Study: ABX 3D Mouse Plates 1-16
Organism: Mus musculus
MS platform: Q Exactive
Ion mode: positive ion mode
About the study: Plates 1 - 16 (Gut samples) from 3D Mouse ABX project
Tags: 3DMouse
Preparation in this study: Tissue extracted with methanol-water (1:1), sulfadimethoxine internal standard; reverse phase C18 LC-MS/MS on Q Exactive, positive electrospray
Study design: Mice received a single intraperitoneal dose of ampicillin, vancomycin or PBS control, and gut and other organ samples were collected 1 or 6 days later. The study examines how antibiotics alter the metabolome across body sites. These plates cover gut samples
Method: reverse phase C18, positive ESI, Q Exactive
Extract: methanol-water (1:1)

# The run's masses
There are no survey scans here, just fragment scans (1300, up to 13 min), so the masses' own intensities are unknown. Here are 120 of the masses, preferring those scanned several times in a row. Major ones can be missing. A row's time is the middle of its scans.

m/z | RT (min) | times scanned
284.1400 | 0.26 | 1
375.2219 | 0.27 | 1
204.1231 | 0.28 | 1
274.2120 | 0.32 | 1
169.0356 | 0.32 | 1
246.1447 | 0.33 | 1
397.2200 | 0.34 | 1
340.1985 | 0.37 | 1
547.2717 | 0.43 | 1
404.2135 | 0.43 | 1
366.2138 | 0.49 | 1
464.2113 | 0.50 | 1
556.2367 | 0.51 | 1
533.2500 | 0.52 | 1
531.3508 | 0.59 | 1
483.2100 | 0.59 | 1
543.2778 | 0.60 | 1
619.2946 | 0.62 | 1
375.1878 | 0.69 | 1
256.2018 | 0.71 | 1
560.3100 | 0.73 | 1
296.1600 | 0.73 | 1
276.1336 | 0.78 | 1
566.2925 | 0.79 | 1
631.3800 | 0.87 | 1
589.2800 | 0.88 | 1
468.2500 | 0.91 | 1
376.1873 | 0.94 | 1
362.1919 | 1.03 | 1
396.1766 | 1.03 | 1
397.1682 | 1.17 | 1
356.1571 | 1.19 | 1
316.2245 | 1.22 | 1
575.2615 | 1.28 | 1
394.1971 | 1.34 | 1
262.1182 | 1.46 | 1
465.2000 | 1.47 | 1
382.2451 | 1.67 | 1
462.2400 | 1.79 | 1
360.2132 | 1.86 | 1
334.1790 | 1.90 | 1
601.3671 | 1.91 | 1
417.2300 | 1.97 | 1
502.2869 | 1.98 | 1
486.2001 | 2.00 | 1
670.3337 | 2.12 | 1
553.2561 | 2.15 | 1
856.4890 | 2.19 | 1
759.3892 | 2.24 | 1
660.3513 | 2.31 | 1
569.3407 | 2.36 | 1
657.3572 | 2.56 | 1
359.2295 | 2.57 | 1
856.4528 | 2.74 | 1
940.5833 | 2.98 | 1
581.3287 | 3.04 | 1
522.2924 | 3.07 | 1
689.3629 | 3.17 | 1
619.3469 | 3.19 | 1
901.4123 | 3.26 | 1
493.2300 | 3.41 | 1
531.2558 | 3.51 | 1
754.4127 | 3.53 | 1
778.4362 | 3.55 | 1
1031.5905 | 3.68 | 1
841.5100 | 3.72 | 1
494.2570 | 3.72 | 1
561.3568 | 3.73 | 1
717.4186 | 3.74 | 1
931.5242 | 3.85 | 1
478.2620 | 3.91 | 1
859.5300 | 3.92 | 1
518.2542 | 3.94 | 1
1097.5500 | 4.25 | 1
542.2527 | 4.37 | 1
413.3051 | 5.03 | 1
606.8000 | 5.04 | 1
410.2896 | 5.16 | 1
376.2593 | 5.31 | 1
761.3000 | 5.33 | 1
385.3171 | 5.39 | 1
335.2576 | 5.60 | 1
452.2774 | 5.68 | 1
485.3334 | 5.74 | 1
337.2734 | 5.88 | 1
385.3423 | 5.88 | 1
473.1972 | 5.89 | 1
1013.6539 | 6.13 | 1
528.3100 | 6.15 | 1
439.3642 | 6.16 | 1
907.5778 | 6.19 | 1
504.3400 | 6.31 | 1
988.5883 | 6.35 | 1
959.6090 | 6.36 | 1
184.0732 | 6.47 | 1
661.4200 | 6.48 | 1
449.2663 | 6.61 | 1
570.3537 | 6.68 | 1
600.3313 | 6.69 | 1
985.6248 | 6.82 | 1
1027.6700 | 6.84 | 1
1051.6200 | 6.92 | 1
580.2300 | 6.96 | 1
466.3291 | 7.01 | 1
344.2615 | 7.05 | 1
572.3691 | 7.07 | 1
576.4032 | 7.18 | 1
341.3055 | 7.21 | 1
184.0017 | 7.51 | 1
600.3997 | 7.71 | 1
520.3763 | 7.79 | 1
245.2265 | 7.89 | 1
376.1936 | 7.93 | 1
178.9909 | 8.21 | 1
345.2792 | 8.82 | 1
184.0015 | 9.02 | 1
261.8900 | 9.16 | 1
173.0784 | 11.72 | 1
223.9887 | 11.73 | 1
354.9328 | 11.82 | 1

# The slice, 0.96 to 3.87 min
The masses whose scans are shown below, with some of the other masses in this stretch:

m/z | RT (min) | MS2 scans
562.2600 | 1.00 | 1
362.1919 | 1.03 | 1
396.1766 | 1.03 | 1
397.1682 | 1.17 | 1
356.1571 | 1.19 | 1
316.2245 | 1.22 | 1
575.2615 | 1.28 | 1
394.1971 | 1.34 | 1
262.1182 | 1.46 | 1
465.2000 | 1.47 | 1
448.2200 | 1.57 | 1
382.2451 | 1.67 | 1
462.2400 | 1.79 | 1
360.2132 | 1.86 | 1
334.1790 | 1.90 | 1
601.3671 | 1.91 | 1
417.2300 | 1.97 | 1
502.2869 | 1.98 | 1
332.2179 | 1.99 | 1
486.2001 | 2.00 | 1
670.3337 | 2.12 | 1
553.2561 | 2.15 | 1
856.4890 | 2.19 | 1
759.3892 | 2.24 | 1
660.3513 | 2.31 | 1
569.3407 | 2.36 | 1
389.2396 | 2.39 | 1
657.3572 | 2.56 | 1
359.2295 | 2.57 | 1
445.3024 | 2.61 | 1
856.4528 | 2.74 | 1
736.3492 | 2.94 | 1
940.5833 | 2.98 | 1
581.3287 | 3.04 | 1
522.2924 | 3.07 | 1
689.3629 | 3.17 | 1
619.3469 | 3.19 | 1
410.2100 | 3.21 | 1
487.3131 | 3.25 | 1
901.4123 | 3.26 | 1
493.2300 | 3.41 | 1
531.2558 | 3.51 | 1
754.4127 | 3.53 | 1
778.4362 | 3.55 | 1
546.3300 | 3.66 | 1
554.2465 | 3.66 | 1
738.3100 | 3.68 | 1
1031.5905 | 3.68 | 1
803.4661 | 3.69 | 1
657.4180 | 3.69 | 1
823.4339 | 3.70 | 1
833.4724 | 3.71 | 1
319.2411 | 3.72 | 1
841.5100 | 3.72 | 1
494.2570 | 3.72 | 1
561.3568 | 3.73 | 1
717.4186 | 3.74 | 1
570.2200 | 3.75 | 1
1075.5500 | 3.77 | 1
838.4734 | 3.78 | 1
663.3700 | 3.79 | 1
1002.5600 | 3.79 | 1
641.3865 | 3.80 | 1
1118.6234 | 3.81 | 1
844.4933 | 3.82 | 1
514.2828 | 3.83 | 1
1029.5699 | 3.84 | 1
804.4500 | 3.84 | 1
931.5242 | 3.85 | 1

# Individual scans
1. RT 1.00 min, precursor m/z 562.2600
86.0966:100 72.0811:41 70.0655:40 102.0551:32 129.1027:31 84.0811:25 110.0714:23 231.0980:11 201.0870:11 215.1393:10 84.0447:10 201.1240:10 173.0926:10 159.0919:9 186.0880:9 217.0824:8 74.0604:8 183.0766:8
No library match. Formula candidates: C24H40N3O12+, score 0.62. The first would be C24H39N3O12 as [M+H]+. Under C24H40N3O12+: fragment formulas: 231.0980 C9H15N2O5+, 217.0824 C8H13N2O5+, 215.1393 C10H19N2O3+, 201.1240 C9H17N2O3+, 201.0870 C8H13N2O4+, 186.0880 C7H12N3O3+, 183.0766 C8H11N2O3+, 173.0926 C7H13N2O3+, 159.0919 C10H11N2+, 110.0714 C5H8N3+, 102.0551 C4H8NO2+, 86.0966 C5H12N+, 84.0811 C5H10N+, 84.0447 C4H6NO+, 74.0604 C3H8NO+, 72.0811 C4H10N+, 70.0655 C4H8N+.

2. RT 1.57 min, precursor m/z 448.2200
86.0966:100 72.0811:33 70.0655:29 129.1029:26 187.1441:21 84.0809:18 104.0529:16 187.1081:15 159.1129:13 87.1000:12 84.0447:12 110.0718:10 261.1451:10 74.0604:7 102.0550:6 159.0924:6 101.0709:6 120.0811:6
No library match. Formula: undetermined. Small ions: 159.1129 C7H15N2O2+, 159.0924 C10H11N2+, 120.0811 C8H10N+, 102.0550 C4H8NO2+, 101.0709 C4H9N2O+, 86.0966 C5H12N+, 84.0809 C5H10N+, 84.0447 C4H6NO+, 74.0604 C3H8NO+, 72.0811 C4H10N+, 70.0655 C4H8N+. Often a marker: 86.0966 (leucine or isoleucine immonium), 84.0809 (lysine or pipecolate immonium), 70.0655 (proline immonium); isomers are possible.

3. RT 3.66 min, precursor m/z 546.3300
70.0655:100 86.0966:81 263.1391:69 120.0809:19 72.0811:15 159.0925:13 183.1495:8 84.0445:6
Tentative composition C28H44N5O6+.
Fragment ions: 263.1391 = C14H19N2O3+; 183.1495 = C10H19N2O+; 159.0925 = C10H11N2+; 120.0809 = C8H10N+; 86.0966 = C5H12N+; 84.0445 = C4H6NO+; 72.0811 = C4H10N+; 70.0655 = C4H8N+

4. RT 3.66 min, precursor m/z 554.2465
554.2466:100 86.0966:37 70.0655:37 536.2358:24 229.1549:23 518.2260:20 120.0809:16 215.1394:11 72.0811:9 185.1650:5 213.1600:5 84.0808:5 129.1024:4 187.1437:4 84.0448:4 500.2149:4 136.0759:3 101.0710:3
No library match. Formula candidates: C27H37N3NaO8+, score 0.36. Losses from the precursor: H2O to 536.2358, 2 H2O to 518.2260. Small ions: 136.0759 C8H10NO+, 120.0809 C8H10N+, 101.0710 C4H9N2O+, 86.0966 C5H12N+, 84.0808 C5H10N+, 84.0448 C4H6NO+, 72.0811 C4H10N+, 70.0655 C4H8N+. Often a marker: 120.0809 (phenylalanine immonium), 86.0966 (leucine or isoleucine immonium), 70.0655 (proline immonium); isomers are possible.

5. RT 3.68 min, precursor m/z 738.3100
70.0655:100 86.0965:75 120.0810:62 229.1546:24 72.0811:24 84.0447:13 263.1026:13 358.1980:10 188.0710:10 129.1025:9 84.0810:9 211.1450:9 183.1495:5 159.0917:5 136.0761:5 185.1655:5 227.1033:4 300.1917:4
Tentative composition C35H44N7O11+. This scan alone may not settle the call.
Fragment ions: 300.1917 = C14H26N3O4+; 263.1026 = C13H15N2O4+; 229.1546 = C11H21N2O3+; 211.1450 = C11H19N2O2+; 188.0710 = C11H10NO2+; 185.1655 = C10H21N2O+; 183.1495 = C10H19N2O+; 159.0917 = C10H11N2+; 136.0761 = C8H10NO+; 120.0810 = C8H10N+; 86.0965 = C5H12N+; 84.0810 = C5H10N+; 84.0447 = C4H6NO+; 72.0811 = C4H10N+; 70.0655 = C4H8N+

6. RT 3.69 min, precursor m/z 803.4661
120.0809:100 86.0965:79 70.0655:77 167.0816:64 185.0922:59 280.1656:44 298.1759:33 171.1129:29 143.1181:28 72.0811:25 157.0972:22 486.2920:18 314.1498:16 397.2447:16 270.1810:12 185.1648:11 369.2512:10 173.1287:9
Tentative composition C39H63N8O10+.
Fragment ions: 486.2920 = C22H40N5O7+; 314.1498 = C17H20N3O3+; 298.1759 = C14H24N3O4+; 280.1656 = C14H22N3O3+; 270.1810 = C13H24N3O3+; 185.1648 = C10H21N2O+; 185.0922 = C8H13N2O3+; 173.1287 = C8H17N2O2+; 171.1129 = C8H15N2O2+; 167.0816 = C8H11N2O2+; 157.0972 = C7H13N2O2+; 143.1181 = C7H15N2O+; 120.0809 = C8H10N+; 86.0965 = C5H12N+; 72.0811 = C4H10N+; 70.0655 = C4H8N+

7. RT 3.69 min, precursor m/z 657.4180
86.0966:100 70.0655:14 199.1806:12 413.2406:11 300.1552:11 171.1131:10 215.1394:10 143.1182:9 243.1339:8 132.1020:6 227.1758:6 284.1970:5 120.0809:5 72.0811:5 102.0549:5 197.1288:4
Tentative composition C31H57N6O9+. This ion alone may not settle the call.
Fragment ions: 413.2406 = C19H33N4O6+; 300.1552 = C13H22N3O5+; 284.1970 = C14H26N3O3+; 243.1339 = C11H19N2O4+; 227.1758 = C12H23N2O2+; 215.1394 = C10H19N2O3+; 199.1806 = C11H23N2O+; 197.1288 = C10H17N2O2+; 171.1131 = C8H15N2O2+; 143.1182 = C7H15N2O+; 132.1020 = C6H14NO2+; 120.0809 = C8H10N+; 102.0549 = C4H8NO2+; 86.0966 = C5H12N+; 72.0811 = C4H10N+; 70.0655 = C4H8N+

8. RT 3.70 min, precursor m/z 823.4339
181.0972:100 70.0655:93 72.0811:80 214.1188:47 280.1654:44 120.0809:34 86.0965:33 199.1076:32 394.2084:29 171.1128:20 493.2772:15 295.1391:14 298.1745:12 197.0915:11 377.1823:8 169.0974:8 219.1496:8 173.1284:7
Ion C41H59N8O10+, likely [M+H]+ of C41H58N8O10; structure open.
Fragment ions: 295.1391 = C12H23O8+; 280.1654 = C14H22N3O3+; 219.1496 = C13H19N2O+; 214.1188 = C9H16N3O3+; 199.1076 = C9H15N2O3+; 197.0915 = C9H13N2O3+; 181.0972 = C9H13N2O2+; 173.1284 = C8H17N2O2+; 171.1128 = C8H15N2O2+; 169.0974 = C8H13N2O2+; 120.0809 = C8H10N+; 86.0965 = C5H12N+; 72.0811 = C4H10N+; 70.0655 = C4H8N+

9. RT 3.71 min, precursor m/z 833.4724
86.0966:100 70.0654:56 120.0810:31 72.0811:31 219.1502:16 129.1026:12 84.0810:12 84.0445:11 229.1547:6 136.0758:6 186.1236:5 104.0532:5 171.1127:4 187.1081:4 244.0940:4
Tentative composition C40H65N8O11+. This scan alone may not settle the call.
Fragment ions: 229.1547 = C11H21N2O3+; 219.1502 = C13H19N2O+; 187.1081 = C8H15N2O3+; 186.1236 = C8H16N3O2+; 171.1127 = C8H15N2O2+; 136.0758 = C8H10NO+; 120.0810 = C8H10N+; 86.0966 = C5H12N+; 84.0810 = C5H10N+; 84.0445 = C4H6NO+; 72.0811 = C4H10N+; 70.0654 = C4H8N+

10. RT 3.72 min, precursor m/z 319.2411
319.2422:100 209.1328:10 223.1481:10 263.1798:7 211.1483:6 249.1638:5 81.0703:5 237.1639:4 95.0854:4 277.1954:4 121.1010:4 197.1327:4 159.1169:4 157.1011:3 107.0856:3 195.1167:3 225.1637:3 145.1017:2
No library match. Formula: undetermined. Losses from the precursor: C3H6 to 277.1954, C4H8 to 263.1798. Small ions: 159.1169 C12H15+, 157.1011 C12H13+, 145.1017 C11H13+, 121.1010 C9H13+, 107.0856 C8H11+, 95.0854 C7H11+, 81.0703 C6H9+.

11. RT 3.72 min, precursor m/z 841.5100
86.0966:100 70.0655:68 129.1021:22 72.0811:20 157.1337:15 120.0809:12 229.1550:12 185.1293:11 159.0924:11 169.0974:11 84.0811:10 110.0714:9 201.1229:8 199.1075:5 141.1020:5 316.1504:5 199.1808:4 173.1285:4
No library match. Formula: undetermined. Small ions: 169.0974 C8H13N2O2+, 159.0924 C10H11N2+, 157.1337 C8H17N2O+, 120.0809 C8H10N+, 110.0714 C5H8N3+, 86.0966 C5H12N+, 84.0811 C5H10N+, 72.0811 C4H10N+, 70.0655 C4H8N+. Often a marker: 86.0966 (leucine or isoleucine immonium), 70.0655 (proline immonium); isomers are possible.

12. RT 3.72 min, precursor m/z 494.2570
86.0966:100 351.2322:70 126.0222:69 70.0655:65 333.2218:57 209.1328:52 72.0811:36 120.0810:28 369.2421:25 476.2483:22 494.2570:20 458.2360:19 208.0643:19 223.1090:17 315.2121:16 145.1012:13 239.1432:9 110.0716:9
Tentative composition C26H40NO6S+.
Fragment ions: 494.2570 = C26H40NO6S+ precursor; 476.2483 = C26H38NO5S+ (loss of H2O); 458.2360 = C26H36NO4S+ (loss of 2 H2O); 369.2421 = C24H33O3+; 351.2322 = C24H31O2+; 333.2218 = C24H29O+; 315.2121 = C24H27+; 239.1432 = C17H19O+; 209.1328 = C16H17+; 208.0643 = C7H14NO4S+; 145.1012 = C11H13+; 126.0222 = C2H8NO3S+; 120.0810 = C8H10N+; 86.0966 = C5H12N+; 72.0811 = C4H10N+; 70.0655 = C4H8N+

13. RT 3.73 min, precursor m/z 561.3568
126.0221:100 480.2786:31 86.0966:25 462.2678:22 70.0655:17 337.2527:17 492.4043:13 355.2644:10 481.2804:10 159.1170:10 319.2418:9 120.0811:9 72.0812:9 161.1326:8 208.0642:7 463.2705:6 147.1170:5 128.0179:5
Tentative composition C28H53N2O7S+. Likely class: Steroids and steroid derivatives.
Structure candidates for C28H49NO7S [M+NH4]+, most likely first: CCC1C(O)C2C3CCC(C(C)CCC(=O)NCCS(=O)(=O)O)C3(C)CC(O)C2C2(C)CCC(O)CC12: 10%; COC1(OC)CCC2(C)C(CC(O)C3C2CCC2(C)C(C(C)CCC(=O)NCCS(=O)(=O)O)CCC32)C1 (in silico): 6%; something else: 84%
Fragment ions: 480.2786 = C26H42NO5S+; 462.2678 = C26H40NO4S+; 337.2527 = C16H37N2O3S+; 319.2418 = C16H35N2O2S+; 208.0642 = C7H14NO4S+; 161.1326 = C12H17+; 159.1170 = C12H15+; 147.1170 = C11H15+; 126.0221 = C2H8NO3S+; 120.0811 = C8H10N+; 86.0966 = C5H12N+; 72.0812 = C4H10N+; 70.0655 = C4H8N+

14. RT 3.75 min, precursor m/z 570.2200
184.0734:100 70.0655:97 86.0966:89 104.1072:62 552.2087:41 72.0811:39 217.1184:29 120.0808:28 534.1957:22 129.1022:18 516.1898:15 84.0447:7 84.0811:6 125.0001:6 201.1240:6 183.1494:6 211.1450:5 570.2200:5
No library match. Formula: undetermined. Losses from the precursor: H2O to 552.2087, 3 H2O to 516.1898. Small ions: 120.0808 C8H10N+, 104.1072 C5H14NO+, 86.0966 C5H12N+, 84.0811 C5H10N+, 84.0447 C4H6NO+, 72.0811 C4H10N+, 70.0655 C4H8N+. Often a marker: 120.0808 (phenylalanine immonium), 104.1072 (choline), 70.0655 (proline immonium); isomers are possible.

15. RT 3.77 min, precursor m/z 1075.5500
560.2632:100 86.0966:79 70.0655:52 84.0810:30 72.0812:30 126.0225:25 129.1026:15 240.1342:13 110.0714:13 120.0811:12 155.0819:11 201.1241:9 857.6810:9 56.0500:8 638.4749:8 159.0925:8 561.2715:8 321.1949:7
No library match. Formula: undetermined. Small ions: 159.0925 C10H11N2+, 155.0819 C7H11N2O2+, 120.0811 C8H10N+, 110.0714 C5H8N3+, 86.0966 C5H12N+, 84.0810 C5H10N+, 72.0812 C4H10N+, 70.0655 C4H8N+, 56.0500 C3H6N+. Often a marker: 86.0966 (leucine or isoleucine immonium), 84.0810 (lysine or pipecolate immonium), 70.0655 (proline immonium); isomers are possible.

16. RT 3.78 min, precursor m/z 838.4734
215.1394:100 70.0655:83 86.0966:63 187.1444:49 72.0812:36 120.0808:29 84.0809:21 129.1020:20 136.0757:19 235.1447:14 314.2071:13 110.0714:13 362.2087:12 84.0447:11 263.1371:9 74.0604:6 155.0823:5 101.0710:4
Ion C43H64N7O10+, likely [M+H]+ of C43H63N7O10; structure open. Likely class: Carboxylic acids and derivatives.
Fragment ions: 314.2071 = C15H28N3O4+; 235.1447 = C13H19N2O2+; 215.1394 = C10H19N2O3+; 187.1444 = C9H19N2O2+; 155.0823 = C7H11N2O2+; 136.0757 = C8H10NO+; 120.0808 = C8H10N+; 110.0714 = C5H8N3+; 101.0710 = C4H9N2O+; 86.0966 = C5H12N+; 84.0809 = C5H10N+; 84.0447 = C4H6NO+; 74.0604 = C3H8NO+; 72.0812 = C4H10N+; 70.0655 = C4H8N+

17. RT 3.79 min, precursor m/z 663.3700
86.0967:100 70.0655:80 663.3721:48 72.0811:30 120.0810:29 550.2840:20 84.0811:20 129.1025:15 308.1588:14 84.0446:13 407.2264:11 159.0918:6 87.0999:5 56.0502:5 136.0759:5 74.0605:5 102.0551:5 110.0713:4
Ion C30H52N6NaO9+, likely [M+Na]+ of C30H52N6O9; structure open. This ion alone may not settle the call.
Fragment ions: 663.3721 = C30H52N6NaO9+ precursor; 550.2840 = C24H41N5NaO8+; 308.1588 = C13H23N3NaO4+; 159.0918 = C10H11N2+; 136.0759 = C8H10NO+; 120.0810 = C8H10N+; 110.0713 = C5H8N3+; 102.0551 = C4H8NO2+; 86.0967 = C5H12N+; 84.0811 = C5H10N+; 84.0446 = C4H6NO+; 74.0605 = C3H8NO+; 72.0811 = C4H10N+; 70.0655 = C4H8N+; 56.0502 = C3H6N+

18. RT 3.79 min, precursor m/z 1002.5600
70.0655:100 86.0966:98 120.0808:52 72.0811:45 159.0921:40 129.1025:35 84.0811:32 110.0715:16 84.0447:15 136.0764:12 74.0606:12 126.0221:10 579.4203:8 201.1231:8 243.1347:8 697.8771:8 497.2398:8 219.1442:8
Ion C47H76N11O13+, likely [M+H]+ of C47H75N11O13; structure open. This scan alone may not settle the call.
Fragment ions: 201.1231 = C9H17N2O3+; 159.0921 = C10H11N2+; 136.0764 = C8H10NO+; 120.0808 = C8H10N+; 110.0715 = C5H8N3+; 86.0966 = C5H12N+; 84.0811 = C5H10N+; 84.0447 = C4H6NO+; 74.0606 = C3H8NO+; 72.0811 = C4H10N+; 70.0655 = C4H8N+

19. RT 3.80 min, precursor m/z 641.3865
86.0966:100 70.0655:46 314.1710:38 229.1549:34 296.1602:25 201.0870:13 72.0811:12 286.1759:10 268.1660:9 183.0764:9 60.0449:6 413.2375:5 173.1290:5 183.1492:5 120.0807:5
Appears at about the same time as scan 17, and the two masses fit one molecule, C30H52N6O9, as [M+Na]+ there and [M+H]+ here. That would make the ion C30H53N6O9+.
Fragment ions: 314.1710 = C14H24N3O5+; 296.1602 = C14H22N3O4+; 286.1759 = C13H24N3O4+; 268.1660 = C13H22N3O3+; 229.1549 = C11H21N2O3+; 201.0870 = C8H13N2O4+; 183.1492 = C10H19N2O+; 183.0764 = C8H11N2O3+; 173.1290 = C8H17N2O2+; 120.0807 = C8H10N+; 86.0966 = C5H12N+; 72.0811 = C4H10N+; 70.0655 = C4H8N+; 60.0449 = C2H6NO+

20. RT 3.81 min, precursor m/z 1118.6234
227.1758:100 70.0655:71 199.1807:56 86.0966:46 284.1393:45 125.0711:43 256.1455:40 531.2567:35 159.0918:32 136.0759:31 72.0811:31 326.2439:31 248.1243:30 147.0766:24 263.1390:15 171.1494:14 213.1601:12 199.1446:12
Tentative composition C56H84N11O13+.
Fragment ions: 326.2439 = C17H32N3O3+; 284.1393 = C16H18N3O2+; 263.1390 = C14H19N2O3+; 256.1455 = C15H18N3O+; 248.1243 = C9H18N3O5+; 227.1758 = C12H23N2O2+; 213.1601 = C11H21N2O2+; 199.1807 = C11H23N2O+; 199.1446 = C10H19N2O2+; 171.1494 = C9H19N2O+; 159.0918 = C10H11N2+; 147.0766 = C5H11N2O3+; 136.0759 = C8H10NO+; 125.0711 = C6H9N2O+; 86.0966 = C5H12N+; 72.0811 = C4H10N+; 70.0655 = C4H8N+

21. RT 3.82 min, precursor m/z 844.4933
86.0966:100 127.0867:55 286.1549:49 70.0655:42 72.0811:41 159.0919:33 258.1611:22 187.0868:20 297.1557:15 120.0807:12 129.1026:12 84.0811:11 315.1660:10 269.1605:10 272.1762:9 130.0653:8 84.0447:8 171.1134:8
Tentative composition C41H66N9O10+. Likely class: Polypeptides. This scan alone may not settle the call.
Fragment ions: 286.1549 = C16H20N3O2+; 272.1762 = C16H22N3O+; 258.1611 = C15H20N3O+; 187.0868 = C11H11N2O+; 171.1134 = C8H15N2O2+; 159.0919 = C10H11N2+; 130.0653 = C9H8N+; 127.0867 = C6H11N2O+; 120.0807 = C8H10N+; 86.0966 = C5H12N+; 84.0811 = C5H10N+; 84.0447 = C4H6NO+; 72.0811 = C4H10N+; 70.0655 = C4H8N+

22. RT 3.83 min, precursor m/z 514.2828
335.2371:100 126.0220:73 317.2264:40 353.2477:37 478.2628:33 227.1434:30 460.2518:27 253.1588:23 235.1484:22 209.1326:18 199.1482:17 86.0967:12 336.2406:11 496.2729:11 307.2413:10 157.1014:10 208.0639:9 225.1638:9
[M+H]+ of C26H43NO7S; best candidate, uncertain: 7-oxo-taurodeoxycholate, CC(CCC(=O)NCCS(=O)(=O)O)C1CCC2C3C(=O)CC4CC(O)CCC4(C)C3CC(O)C12C. Likely class: Steroids and steroid derivatives.
Structure candidates for C26H43NO7S [M+H]+, most likely first: 7-oxo-taurodeoxycholate, CC(CCC(=O)NCCS(=O)(=O)O)C1CCC2C3C(=O)CC4CC(O)CCC4(C)C3CC(O)C12C: 55%; something else: 45%
Fragment ions: 496.2729 = C26H42NO6S+ (loss of H2O); 478.2628 = C26H40NO5S+ (loss of 2 H2O); 460.2518 = C26H38NO4S+ (loss of 3 H2O); 353.2477 = C24H33O2+; 335.2371 = C24H31O+; 317.2264 = C24H29+; 307.2413 = C23H31+; 253.1588 = C18H21O+; 235.1484 = C18H19+; 227.1434 = C16H19O+; 225.1638 = C17H21+; 209.1326 = C16H17+; 208.0639 = C7H14NO4S+; 199.1482 = C15H19+; 157.1014 = C12H13+; 126.0220 = C2H8NO3S+; 86.0967 = C5H12N+

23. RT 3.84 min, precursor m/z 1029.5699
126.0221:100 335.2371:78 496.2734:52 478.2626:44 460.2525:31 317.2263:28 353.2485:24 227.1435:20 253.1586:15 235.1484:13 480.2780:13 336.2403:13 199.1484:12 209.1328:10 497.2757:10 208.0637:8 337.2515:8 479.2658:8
Tentative composition C52H87N2O14S2+. What was isolated is the M+2 isotope of that ion.

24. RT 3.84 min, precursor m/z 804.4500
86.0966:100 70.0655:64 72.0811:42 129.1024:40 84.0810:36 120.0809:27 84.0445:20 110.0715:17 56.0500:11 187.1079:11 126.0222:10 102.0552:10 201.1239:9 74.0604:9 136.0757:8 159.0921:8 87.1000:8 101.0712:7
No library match. Formula: undetermined. Small ions: 159.0921 C10H11N2+, 136.0757 C8H10NO+, 120.0809 C8H10N+, 110.0715 C5H8N3+, 102.0552 C4H8NO2+, 101.0712 C4H9N2O+, 86.0966 C5H12N+, 84.0810 C5H10N+, 84.0445 C4H6NO+, 74.0604 C3H8NO+, 72.0811 C4H10N+, 70.0655 C4H8N+, 56.0500 C3H6N+. Often a marker: 120.0809 (phenylalanine immonium), 110.0715 (histidine immonium), 86.0966 (leucine or isoleucine immonium); isomers are possible.

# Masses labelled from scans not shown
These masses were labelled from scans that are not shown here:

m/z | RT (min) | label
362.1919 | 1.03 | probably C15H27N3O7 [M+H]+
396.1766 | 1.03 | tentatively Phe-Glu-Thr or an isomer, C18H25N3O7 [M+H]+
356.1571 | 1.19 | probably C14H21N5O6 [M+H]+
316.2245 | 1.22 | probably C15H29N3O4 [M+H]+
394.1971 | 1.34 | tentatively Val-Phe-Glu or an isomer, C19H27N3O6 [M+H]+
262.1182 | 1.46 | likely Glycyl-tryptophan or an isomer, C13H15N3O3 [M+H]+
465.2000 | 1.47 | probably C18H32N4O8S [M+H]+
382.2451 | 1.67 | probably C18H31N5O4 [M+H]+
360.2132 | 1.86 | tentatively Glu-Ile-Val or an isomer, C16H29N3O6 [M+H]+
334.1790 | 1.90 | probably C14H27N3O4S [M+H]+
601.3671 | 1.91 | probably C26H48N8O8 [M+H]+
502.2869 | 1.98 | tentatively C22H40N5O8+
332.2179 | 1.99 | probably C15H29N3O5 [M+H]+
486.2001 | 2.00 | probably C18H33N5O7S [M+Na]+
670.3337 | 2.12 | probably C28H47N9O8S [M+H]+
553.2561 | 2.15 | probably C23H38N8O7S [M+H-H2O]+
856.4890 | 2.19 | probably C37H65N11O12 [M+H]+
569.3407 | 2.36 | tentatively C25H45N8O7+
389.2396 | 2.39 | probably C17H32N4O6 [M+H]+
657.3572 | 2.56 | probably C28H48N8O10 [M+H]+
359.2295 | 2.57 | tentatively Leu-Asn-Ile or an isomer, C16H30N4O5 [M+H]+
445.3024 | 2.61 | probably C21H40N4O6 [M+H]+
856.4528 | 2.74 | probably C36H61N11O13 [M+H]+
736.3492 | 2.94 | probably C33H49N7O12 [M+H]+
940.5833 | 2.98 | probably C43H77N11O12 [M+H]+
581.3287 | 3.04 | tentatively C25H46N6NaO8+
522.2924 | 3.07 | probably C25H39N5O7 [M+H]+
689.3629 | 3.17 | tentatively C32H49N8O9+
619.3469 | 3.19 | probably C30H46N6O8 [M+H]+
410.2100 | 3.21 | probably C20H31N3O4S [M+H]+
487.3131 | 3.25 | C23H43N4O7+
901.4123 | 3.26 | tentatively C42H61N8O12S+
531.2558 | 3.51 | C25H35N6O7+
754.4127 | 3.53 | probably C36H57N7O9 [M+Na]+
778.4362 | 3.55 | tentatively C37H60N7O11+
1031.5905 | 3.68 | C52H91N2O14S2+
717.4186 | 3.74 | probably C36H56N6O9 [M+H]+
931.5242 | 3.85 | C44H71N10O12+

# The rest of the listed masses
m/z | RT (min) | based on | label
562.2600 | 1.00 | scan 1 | no label
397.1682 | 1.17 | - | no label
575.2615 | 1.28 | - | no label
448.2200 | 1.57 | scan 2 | no label
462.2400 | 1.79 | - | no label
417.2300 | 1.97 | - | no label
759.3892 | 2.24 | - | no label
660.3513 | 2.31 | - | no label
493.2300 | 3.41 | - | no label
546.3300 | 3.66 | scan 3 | tentatively C28H44N5O6+
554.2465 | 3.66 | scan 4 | no label
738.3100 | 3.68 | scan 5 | tentatively C35H44N7O11+
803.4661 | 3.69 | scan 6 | tentatively C39H63N8O10+
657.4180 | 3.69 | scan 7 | tentatively C31H57N6O9+
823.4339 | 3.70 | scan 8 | probably C41H58N8O10 [M+H]+
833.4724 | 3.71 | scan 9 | tentatively C40H65N8O11+
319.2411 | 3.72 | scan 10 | no label
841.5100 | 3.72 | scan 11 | no label
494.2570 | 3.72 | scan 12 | tentatively C26H40NO6S+
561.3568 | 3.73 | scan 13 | tentatively C28H53N2O7S+
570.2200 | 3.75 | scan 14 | no label
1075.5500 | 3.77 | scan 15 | no label
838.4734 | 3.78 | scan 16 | probably C43H63N7O10 [M+H]+
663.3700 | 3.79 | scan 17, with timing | probably [M+Na]+ of the molecule that gives 641.3865 (C30H52N6O9)
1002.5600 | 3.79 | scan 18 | probably C47H75N11O13 [M+H]+
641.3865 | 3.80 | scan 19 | probably C30H52N6O9 [M+H]+
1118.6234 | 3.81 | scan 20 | tentatively C56H84N11O13+
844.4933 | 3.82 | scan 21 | tentatively C41H66N9O10+
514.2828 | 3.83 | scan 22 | tentatively 7-oxo-taurodeoxycholate, C26H43NO7S [M+H]+
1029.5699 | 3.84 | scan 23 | perhaps an isotope peak of C52H87N2O14S2+
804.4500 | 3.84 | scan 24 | no label

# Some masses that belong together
- At 3.80 min, 2 masses probably come from one molecule, C30H52N6O9: 641.3865 [M+H]+ and 663.3700 [M+Na]+.